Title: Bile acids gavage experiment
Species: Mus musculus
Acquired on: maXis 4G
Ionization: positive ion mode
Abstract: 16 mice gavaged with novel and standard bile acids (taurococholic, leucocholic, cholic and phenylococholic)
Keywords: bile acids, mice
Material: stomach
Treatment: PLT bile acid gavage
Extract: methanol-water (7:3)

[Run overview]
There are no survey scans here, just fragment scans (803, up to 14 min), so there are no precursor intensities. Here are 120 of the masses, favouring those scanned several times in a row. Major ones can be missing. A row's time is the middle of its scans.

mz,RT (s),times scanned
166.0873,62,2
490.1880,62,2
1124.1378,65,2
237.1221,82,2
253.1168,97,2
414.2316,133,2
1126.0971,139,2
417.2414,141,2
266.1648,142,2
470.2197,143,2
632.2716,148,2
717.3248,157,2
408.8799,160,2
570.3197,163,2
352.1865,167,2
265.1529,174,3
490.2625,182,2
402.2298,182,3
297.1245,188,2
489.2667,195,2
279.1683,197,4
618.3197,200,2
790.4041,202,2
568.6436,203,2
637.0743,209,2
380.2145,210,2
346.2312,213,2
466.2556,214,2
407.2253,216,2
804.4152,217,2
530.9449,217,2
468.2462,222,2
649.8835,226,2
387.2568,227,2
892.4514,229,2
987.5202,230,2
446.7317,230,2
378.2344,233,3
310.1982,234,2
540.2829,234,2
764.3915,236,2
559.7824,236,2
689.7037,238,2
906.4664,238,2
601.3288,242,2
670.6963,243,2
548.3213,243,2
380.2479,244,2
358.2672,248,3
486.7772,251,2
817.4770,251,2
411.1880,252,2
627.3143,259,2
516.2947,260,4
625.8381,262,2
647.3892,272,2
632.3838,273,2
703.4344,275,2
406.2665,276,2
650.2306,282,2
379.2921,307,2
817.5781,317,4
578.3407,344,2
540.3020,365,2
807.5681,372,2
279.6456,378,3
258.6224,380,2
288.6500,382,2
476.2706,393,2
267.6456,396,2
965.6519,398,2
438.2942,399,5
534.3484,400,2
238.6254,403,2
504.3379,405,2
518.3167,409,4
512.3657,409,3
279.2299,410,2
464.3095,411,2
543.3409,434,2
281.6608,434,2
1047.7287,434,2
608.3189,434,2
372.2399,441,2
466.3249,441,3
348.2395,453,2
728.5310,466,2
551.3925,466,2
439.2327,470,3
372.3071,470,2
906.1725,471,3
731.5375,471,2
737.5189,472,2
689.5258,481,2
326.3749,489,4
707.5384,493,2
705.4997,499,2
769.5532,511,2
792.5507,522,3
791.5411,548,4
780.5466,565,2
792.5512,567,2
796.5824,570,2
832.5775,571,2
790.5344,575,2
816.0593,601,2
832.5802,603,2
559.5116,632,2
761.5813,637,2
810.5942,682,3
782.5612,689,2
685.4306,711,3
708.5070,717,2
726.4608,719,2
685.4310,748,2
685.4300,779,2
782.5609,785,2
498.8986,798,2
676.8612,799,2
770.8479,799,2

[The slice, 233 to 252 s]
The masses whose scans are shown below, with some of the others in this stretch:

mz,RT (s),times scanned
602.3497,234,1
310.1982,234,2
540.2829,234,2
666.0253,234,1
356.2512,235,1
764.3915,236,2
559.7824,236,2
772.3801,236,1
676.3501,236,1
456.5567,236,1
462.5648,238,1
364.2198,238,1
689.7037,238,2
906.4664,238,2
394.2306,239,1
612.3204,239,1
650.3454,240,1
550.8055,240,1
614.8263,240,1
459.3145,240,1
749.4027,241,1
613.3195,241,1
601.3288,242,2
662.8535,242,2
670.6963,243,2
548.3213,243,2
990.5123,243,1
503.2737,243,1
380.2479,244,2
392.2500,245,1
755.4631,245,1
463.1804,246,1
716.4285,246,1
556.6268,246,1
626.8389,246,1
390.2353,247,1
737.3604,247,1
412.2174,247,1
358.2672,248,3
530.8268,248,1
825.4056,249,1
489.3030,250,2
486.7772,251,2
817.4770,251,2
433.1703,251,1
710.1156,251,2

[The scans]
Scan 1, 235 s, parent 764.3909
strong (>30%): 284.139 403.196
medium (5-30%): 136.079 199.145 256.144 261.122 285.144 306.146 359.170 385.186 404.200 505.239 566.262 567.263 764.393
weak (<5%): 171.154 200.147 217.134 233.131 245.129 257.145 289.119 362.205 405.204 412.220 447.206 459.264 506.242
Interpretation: [M+H]+ of C39H53N7O9; probably CC(C)C(N)C(=O)NC(C(=O)NC(Cc1ccc(O)cc1)C(=O)N1CCCC1C(=O)NC(Cc1c[nH]c2ccccc12)C(=O)NC(C(=O)O)C(C)O)C(C)C or a near isomer. Class: Polypeptides.
Fragment ions:
- 199.145 C10H19N2O2+
- 217.134 C13H17N2O+
- 245.129 C14H17N2O2+
- 256.144 C15H18N3O+
- 284.139 C16H18N3O2+
- 505.239 C23H33N6O7+
- 566.262 C29H36N5O7+
- 764.393 precursor

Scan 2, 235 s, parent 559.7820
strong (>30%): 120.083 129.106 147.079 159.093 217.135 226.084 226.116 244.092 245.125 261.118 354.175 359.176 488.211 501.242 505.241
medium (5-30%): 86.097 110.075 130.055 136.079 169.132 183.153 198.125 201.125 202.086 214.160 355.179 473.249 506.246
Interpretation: Fragments with one fitting formula: 86.097 C5H12N+. Possible markers: 86.097 (leucine or isoleucine immonium).

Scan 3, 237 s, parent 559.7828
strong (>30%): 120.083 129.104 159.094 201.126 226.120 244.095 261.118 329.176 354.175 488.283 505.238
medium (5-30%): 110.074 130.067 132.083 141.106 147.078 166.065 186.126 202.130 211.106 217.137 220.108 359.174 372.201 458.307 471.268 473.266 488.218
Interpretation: Fragments with one fitting formula: 130.067 C9H8N+. Possible markers: 130.067 (indole methylene).

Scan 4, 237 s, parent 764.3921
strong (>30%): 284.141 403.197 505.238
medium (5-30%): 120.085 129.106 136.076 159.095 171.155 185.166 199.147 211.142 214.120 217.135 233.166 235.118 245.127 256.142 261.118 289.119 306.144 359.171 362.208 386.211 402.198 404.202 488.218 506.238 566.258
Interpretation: Best ion formula, uncertain: C39H54N7O9+.
Ranked candidates for C39H53N7O9 [M+H]+:
- 40% CC(C)C(N)C(=O)NC(C(=O)NC(Cc1ccc(O)cc1)C(=O)N1CCCC1C(=O)NC(Cc1c[nH]c2ccccc12)C(=O)NC(C(=O)O)C(C)O)C(C)C
- 60% something else
Fragment ions:
- 136.076 C8H10NO+
- 185.166 C10H21N2O+
- 199.147 C15H19+
- 217.135 C13H17N2O+
- 233.166 C14H21N2O+
- 256.142 C10H18N5O3+
- 505.238 C23H33N6O7+

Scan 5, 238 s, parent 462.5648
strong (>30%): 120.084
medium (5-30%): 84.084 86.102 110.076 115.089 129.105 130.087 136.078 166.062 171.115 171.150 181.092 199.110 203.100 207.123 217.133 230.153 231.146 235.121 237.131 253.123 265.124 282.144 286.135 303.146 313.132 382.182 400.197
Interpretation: Fragments with one fitting formula: 171.150 C9H19N2O+, 130.087 C6H12NO2+.

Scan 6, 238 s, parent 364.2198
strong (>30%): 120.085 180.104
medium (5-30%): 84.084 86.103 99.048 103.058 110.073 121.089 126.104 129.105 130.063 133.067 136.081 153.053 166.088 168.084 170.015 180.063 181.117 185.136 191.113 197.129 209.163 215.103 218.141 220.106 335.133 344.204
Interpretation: Best ion formula, uncertain: C19H30N3O4+. A better scan would help confirm this. Much of the strong signal is not assigned to this ion.

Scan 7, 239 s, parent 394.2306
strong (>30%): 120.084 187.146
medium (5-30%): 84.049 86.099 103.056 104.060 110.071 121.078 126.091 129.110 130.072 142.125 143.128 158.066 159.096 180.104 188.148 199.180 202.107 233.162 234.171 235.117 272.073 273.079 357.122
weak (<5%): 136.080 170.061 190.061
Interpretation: Best ion formula, uncertain: C20H32N3O5+. Much of the strong signal is not assigned to this ion.

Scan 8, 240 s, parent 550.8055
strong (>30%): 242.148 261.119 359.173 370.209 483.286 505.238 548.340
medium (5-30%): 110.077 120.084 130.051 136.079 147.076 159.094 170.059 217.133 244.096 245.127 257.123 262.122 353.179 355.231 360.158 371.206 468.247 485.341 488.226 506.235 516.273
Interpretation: Fragments with one fitting formula: 147.076 C5H11N2O3+.

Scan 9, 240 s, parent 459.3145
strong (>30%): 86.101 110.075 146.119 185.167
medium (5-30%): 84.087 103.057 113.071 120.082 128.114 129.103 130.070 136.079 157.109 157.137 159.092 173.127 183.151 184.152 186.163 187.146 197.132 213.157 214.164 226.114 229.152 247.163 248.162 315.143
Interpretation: Fragments with one fitting formula: 159.092 C10H11N2+, 129.103 C6H13N2O+, 120.082 C8H10N+, 113.071 C5H9N2O+. Possible markers: 120.082 (phenylalanine immonium).

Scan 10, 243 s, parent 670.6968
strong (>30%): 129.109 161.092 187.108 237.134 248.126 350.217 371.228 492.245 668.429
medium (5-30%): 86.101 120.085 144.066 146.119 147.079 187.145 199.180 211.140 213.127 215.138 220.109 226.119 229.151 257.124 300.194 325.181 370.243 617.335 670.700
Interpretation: Fragments with one fitting formula: 146.119 C7H16NO2+, 144.066 C6H10NO3+.

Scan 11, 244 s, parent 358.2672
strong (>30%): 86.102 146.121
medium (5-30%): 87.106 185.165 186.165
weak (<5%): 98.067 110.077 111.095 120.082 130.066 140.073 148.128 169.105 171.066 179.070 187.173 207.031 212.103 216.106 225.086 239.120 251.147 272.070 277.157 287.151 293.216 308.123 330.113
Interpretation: Best ion formula, uncertain: C18H36N3O4+. A better scan would help confirm this. Much of the strong signal is not assigned to this ion.

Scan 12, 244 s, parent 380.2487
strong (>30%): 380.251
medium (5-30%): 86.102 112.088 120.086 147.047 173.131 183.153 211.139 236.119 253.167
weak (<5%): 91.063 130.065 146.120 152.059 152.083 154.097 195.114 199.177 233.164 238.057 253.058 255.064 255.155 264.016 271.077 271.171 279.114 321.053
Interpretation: Best ion formula, uncertain: C18H35N3NaO4+. Another ion of the same compound would help confirm this.

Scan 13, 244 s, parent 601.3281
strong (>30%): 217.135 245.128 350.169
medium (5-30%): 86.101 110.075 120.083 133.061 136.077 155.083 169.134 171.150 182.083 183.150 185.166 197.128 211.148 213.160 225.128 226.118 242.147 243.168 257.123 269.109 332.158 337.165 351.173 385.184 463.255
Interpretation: Fragments with one fitting formula: 171.150 C9H19N2O+, 136.077 C8H10NO+. Possible markers: 136.077 (tyrosine immonium).

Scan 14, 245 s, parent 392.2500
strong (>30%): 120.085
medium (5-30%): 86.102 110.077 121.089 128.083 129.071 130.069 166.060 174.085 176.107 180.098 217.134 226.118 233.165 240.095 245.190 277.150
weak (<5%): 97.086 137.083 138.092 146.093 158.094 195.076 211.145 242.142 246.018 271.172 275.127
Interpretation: Composition C21H34N3O4+; not identified further. A better scan would help confirm this. Much of the strong signal is not assigned to this ion.

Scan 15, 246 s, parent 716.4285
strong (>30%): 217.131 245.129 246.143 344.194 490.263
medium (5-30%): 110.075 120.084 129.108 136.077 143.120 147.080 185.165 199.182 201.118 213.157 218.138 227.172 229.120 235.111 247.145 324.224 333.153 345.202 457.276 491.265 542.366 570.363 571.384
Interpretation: Ion C36H58N7O8+, likely [M+H]+ of C36H57N7O8; structure open. Class: Polypeptides.
Fragment ions:
- 147.080 C10H11O+
- 185.165 C10H21N2O+
- 199.182 C11H23N2O+
- 245.129 C14H17N2O2+
- 324.224 C12H30N5O5+
- 344.194 C14H26N5O5+
- 457.276 C20H37N6O6+

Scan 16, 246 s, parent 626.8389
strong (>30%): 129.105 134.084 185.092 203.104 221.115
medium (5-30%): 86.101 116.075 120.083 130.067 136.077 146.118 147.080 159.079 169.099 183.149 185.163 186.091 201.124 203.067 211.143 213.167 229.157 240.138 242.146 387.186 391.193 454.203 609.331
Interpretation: Fragments with one fitting formula: 136.077 C8H10NO+. Possible markers: 136.077 (tyrosine immonium).

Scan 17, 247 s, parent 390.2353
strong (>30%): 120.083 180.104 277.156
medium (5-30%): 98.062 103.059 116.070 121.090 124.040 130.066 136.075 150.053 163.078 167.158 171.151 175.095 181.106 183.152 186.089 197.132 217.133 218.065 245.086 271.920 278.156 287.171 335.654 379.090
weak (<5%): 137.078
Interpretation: Best ion formula, uncertain: C21H32N3O4+.
Fragment ions:
- 116.070 C5H10NO2+
- 124.040 C6H6NO2+
- 130.066 C9H8N+
- 136.075 C8H10NO+
- 180.104 C10H14NO2+
- 197.132 C15H17+
- 217.133 C13H17N2O+
- 277.156 C15H21N2O3+
- 278.156 C19H20NO+

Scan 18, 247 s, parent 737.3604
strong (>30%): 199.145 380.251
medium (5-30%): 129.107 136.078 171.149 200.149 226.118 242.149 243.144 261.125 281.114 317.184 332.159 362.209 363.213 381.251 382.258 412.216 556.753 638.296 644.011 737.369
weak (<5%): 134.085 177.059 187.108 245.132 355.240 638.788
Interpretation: Best ion formula, uncertain: C36H54KN6O8+. Another ion of the same compound would help confirm this.
Fragment ions:
- 171.149 C9H19N2O+
- 199.145 C10H19N2O2+
- 226.118 C10H16N3O3+
- 380.251 C15H34N5O6+
- 412.216 C25H31KN3+
- 638.296 C31H45KN5O7+ (C5H9NO lost)
- 737.369 precursor

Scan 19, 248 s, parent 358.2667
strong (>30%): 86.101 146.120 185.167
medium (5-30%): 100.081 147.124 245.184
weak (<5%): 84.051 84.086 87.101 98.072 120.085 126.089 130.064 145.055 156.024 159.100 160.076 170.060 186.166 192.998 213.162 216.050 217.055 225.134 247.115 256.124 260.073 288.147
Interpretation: Ion C18H36N3O4+, likely [M+H]+ of C18H35N3O4; structure open. Much of the strong signal is not assigned to this ion.

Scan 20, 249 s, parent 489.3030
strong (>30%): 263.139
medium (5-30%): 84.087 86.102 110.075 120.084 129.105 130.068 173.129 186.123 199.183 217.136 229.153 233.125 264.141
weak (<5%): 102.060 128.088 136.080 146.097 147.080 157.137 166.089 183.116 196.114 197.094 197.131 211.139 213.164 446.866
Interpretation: Ion C26H41N4O5+, likely [M+H]+ of C26H40N4O5; structure open. A better scan would help confirm this.
Fragment ions:
- 146.097 C10H12N+
- 147.080 C10H11O+
- 173.129 C8H17N2O2+
- 186.123 C8H16N3O2+
- 196.114 C14H14N+
- 197.094 C9H13N2O3+
- 197.131 C15H17+
- 213.164 C16H21+
- 233.125 C8H17N4O4+
- 263.139 C14H19N2O3+

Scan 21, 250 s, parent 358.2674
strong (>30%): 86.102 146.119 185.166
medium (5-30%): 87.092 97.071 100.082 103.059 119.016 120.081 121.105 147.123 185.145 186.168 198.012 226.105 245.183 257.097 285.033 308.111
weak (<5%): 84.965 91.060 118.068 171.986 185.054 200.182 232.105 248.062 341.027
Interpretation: Best ion formula, uncertain: C18H36N3O4+. A better scan would help confirm this. Much of the strong signal is not assigned to this ion.

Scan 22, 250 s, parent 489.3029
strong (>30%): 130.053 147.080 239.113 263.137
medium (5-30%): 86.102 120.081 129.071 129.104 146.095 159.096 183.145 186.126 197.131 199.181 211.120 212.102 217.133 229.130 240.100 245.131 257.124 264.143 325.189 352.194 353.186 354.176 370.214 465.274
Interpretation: Ion C26H41N4O5+, likely [M+H]+ of C26H40N4O5; structure open.
Ranked candidates for C26H40N4O5 [M+H]+:
- 4% CCC(C)C(NC(=O)C(N)CC(C)C)C(=O)N1CCCC1C(=O)NC(Cc1ccccc1)C(=O)O (in silico)
- 4% CCC(C)C(N)C(=O)NC(C(=O)N1CCCC1C(=O)NC(Cc1ccccc1)C(=O)O)C(C)CC (in silico)
- 3% CCC(C)C(N)C(=O)NC(CC(C)C)C(=O)N1CCCC1C(=O)NC(Cc1ccccc1)C(=O)O (in silico)
- 89% something else
Fragment ions:
- 120.081 C8H10N+
- 129.071 C10H9+
- 130.053 C8H6N2+•
- 147.080 C10H11O+
- 199.181 C11H23N2O+
- 211.120 C9H15N4O2+
- 212.102 C9H14N3O3+
- 217.133 C13H17N2O+
- 229.130 C9H17N4O3+
- 239.113 C10H15N4O3+
- 245.131 C19H17+
- 257.124 C10H17N4O4+
- 370.214 C21H28N3O3+

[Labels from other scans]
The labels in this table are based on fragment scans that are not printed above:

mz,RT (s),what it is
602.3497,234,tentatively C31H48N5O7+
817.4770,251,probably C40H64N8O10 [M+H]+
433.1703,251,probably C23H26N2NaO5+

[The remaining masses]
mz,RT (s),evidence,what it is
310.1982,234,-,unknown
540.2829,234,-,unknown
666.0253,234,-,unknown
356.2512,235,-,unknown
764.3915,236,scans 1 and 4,"likely CC(C)C(N)C(=O)NC(C(=O)NC(Cc1ccc(O)cc1)C(=O)N1CCCC1C(=O)NC(Cc1c[nH]c2ccccc12)C(=O)NC(C(=O)O)C(C)O)C(C)C or an isomer, C39H53N7O9 [M+H]+"
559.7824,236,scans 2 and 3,unknown
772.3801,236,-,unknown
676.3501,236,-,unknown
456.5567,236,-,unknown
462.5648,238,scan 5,unknown
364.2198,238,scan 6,tentatively C19H30N3O4+ (the spectrum may be mixed)
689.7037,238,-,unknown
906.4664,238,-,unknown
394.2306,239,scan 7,tentatively C20H32N3O5+ (the spectrum may be mixed)
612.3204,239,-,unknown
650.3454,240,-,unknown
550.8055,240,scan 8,unknown
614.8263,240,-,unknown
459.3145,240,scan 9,unknown
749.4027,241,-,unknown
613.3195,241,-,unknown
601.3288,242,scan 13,unknown
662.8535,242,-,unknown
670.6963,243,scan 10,unknown
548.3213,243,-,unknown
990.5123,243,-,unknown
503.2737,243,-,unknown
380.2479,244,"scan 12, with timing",probably [M+Na]+ of the molecule that gives 358.2672 (C18H35N3O4)
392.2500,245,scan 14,probably C21H34N3O4+ (the spectrum may be mixed)
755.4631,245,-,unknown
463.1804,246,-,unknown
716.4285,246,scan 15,probably C36H57N7O8 [M+H]+
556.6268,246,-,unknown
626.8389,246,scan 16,unknown
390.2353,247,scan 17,tentatively C21H32N3O4+
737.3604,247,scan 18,tentatively C36H54KN6O8+
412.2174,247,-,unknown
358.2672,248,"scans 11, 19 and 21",probably C18H35N3O4 [M+H]+ (the spectrum may be mixed)
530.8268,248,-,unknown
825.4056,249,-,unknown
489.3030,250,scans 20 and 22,probably C26H40N4O5 [M+H]+
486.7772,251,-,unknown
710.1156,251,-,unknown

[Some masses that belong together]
- At 248 s, 2 masses probably come from one molecule, C18H35N3O4: 358.2672 [M+H]+ and 380.2479 [M+Na]+.